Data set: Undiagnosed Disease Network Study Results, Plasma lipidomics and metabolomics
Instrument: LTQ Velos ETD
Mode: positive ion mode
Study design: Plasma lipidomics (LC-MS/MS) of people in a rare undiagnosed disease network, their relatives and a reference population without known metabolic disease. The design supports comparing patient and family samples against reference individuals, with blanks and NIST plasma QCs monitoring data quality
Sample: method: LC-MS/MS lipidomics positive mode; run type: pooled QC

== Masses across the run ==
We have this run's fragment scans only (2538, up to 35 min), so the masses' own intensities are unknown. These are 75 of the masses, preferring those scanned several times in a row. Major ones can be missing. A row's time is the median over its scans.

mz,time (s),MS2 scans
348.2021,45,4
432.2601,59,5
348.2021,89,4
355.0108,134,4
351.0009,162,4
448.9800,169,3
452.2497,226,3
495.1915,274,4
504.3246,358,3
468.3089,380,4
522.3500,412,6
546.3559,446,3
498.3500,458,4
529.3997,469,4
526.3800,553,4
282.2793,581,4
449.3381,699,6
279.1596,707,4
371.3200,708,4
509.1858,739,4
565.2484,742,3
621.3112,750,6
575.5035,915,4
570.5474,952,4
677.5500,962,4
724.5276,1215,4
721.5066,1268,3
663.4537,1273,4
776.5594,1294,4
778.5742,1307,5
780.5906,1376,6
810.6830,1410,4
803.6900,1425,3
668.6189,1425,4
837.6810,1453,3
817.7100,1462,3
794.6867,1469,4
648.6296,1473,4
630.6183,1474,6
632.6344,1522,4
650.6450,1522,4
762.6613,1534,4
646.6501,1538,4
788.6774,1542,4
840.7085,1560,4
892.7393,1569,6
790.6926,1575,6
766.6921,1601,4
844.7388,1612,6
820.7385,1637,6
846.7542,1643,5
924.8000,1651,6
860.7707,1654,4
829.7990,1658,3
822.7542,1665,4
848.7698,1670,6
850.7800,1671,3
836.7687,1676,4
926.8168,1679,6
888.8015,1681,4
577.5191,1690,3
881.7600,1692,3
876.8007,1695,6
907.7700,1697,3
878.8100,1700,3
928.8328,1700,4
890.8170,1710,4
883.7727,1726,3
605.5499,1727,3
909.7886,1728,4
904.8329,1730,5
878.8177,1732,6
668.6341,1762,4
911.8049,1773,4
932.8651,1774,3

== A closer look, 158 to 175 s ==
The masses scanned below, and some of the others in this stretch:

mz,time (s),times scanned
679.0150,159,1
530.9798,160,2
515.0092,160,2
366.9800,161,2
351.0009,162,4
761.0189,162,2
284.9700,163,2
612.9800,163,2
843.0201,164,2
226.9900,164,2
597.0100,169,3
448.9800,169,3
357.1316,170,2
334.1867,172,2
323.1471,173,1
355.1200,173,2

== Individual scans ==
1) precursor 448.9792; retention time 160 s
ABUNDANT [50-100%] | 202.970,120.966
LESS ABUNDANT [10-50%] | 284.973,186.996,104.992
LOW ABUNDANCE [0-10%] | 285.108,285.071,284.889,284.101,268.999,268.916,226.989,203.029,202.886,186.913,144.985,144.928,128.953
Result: Likely inorganic or metal-containing ion. Estimated probability 0.80.

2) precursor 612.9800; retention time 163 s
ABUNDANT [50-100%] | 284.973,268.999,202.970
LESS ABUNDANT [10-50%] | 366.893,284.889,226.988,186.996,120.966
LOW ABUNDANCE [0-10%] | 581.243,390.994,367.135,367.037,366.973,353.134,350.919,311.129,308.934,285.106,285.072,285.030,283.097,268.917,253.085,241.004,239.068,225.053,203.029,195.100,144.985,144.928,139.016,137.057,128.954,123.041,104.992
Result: Likely inorganic or metal-containing ion. Estimated probability 0.80.

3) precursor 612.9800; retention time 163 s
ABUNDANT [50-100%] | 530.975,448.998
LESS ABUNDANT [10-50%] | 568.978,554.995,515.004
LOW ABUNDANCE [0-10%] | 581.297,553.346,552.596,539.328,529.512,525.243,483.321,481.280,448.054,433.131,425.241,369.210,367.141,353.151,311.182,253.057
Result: Likely inorganic or metal-containing ion. A better scan would help confirm this. Estimated probability 0.74.

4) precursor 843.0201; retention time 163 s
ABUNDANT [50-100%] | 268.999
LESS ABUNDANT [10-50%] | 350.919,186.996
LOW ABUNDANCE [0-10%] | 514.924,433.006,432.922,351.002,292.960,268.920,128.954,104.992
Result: Likely salt cluster ion: C20H30O20Na11+. Estimated probability 0.66.

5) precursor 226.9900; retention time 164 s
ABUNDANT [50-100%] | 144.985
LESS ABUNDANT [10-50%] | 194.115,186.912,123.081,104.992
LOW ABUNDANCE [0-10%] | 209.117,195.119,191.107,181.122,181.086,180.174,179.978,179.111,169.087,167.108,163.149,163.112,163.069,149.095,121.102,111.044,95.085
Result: Likely inorganic or metal-containing ion. A better scan would help confirm this. Estimated probability 0.77.

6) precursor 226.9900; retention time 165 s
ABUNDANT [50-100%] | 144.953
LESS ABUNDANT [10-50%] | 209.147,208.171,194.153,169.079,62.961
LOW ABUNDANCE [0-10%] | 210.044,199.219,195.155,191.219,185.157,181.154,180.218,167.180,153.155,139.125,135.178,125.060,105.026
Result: Likely inorganic or metal-containing ion. A better scan would help confirm this. Estimated probability 0.78.

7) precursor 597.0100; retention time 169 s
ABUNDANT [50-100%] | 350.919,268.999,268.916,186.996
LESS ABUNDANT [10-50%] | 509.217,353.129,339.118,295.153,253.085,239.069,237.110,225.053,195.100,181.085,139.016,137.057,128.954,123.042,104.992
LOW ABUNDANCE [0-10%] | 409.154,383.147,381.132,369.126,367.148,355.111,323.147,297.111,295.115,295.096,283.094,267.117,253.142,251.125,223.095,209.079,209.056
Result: Likely salt cluster ion: C14H21O14Na8+. A better scan would help confirm this. Estimated probability 0.92.

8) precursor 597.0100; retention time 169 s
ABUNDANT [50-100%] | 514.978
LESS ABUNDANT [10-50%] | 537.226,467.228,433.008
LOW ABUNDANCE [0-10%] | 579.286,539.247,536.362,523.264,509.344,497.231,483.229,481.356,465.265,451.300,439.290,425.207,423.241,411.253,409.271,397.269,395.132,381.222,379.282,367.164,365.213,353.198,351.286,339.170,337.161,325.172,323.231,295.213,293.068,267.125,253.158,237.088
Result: Likely salt cluster ion: C14H21O14Na8+. A better scan would help confirm this. Estimated probability 0.92.

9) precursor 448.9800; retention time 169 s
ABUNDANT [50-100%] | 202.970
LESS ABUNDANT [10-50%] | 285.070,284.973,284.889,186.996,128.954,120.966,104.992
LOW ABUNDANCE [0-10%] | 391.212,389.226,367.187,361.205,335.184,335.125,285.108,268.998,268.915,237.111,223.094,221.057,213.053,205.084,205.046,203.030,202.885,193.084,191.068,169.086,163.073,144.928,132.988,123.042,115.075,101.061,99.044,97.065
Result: Likely inorganic or metal-containing ion. Estimated probability 0.80.

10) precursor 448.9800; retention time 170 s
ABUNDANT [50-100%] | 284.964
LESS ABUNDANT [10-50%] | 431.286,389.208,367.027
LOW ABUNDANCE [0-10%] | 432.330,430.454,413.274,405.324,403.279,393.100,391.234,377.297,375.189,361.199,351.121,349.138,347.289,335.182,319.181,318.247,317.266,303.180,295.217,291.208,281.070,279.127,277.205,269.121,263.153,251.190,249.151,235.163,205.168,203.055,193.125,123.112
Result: Likely inorganic or metal-containing ion. A better scan would help confirm this. Estimated probability 0.78.

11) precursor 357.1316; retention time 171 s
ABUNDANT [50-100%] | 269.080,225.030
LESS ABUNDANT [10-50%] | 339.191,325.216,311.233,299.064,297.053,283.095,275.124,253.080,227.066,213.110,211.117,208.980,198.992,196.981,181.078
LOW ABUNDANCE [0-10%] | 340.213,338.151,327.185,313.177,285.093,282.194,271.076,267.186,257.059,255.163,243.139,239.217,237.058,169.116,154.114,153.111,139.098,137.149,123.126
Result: Tentatively topiramate, CC1(C)OC2COC3(COS(N)(=O)=O)OC(C)(C)OC3C2O1 or a related isomer (C12H21NO8S, [M+NH4]+). A better scan would help confirm this. Estimated probability 0.69.
Peaks:
  198.992 C4H7O7S+
  211.117 C8H19O6+
  227.066 C9H11N2O5+
  257.059 C10H13N2O4S+
  269.080 C8H17N2O6S+ loss of C4H8O2
  271.076 C11H15N2O4S+
  275.124 C11H19N2O6+
  283.095 C9H19N2O6S+ loss of C3H6O2

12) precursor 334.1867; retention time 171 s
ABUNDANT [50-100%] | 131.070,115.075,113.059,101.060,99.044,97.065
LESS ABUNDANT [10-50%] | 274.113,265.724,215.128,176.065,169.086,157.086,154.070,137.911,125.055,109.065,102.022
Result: Likely formula C15H24O7 ([M+NH4]+, ion C15H28NO7+). A better scan would help confirm this. Estimated probability 0.74.
Peaks:
  97.065 C6H9O+
  99.044 C5H7O2+
  101.060 C5H9O2+
  109.065 C7H9O+
  113.059 C6H9O2+
  115.075 C6H11O2+
  131.070 C6H11O3+
  157.086 C8H13O3+
  169.086 C9H13O3+
  215.128 C11H19O4+

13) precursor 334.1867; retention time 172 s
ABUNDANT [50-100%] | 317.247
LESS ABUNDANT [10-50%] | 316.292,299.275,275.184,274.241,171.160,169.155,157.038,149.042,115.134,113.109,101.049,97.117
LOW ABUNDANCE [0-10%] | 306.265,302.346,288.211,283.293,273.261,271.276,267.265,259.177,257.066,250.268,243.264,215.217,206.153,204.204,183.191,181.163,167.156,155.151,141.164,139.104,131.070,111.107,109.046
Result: Fragments with one fitting formula: 171.160 C8H19N4+, 141.164 C10H21+. No confident formula. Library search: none.

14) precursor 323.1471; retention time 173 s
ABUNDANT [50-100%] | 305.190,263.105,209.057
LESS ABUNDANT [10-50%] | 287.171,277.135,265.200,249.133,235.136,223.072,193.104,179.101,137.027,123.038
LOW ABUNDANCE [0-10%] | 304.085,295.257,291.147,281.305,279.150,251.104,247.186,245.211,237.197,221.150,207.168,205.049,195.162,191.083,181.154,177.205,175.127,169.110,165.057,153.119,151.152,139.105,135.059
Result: Tentative composition C15H24NaO6+. A better scan would help confirm this.

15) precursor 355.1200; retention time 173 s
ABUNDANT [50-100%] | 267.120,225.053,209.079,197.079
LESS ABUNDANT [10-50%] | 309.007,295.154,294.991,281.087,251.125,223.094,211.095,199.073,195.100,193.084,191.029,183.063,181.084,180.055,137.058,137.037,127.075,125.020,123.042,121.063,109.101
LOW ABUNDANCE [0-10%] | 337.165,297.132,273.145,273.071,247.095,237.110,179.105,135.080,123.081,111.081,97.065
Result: Fragments with one fitting formula: 123.081 C8H11O+, 111.081 C7H11O+, 109.101 C8H13+. No confident formula. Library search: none.

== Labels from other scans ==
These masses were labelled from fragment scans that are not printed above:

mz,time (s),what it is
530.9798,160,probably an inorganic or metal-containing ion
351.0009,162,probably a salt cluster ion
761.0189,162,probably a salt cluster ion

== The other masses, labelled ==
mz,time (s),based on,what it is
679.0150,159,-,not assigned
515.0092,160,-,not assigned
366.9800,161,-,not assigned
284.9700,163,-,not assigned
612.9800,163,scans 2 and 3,probably an inorganic or metal-containing ion
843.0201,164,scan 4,probably a salt cluster ion
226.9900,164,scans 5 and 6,probably an inorganic or metal-containing ion
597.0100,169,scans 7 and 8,probably a salt cluster ion
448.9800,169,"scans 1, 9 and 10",probably an inorganic or metal-containing ion
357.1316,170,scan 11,"tentatively topiramate or an isomer, C12H21NO8S [M+NH4]+"
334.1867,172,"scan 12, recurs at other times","probably C15H24O7 [M+NH4]+ (perhaps background, or a peak's tail)"
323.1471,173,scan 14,tentatively C15H24NaO6+
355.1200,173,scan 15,not assigned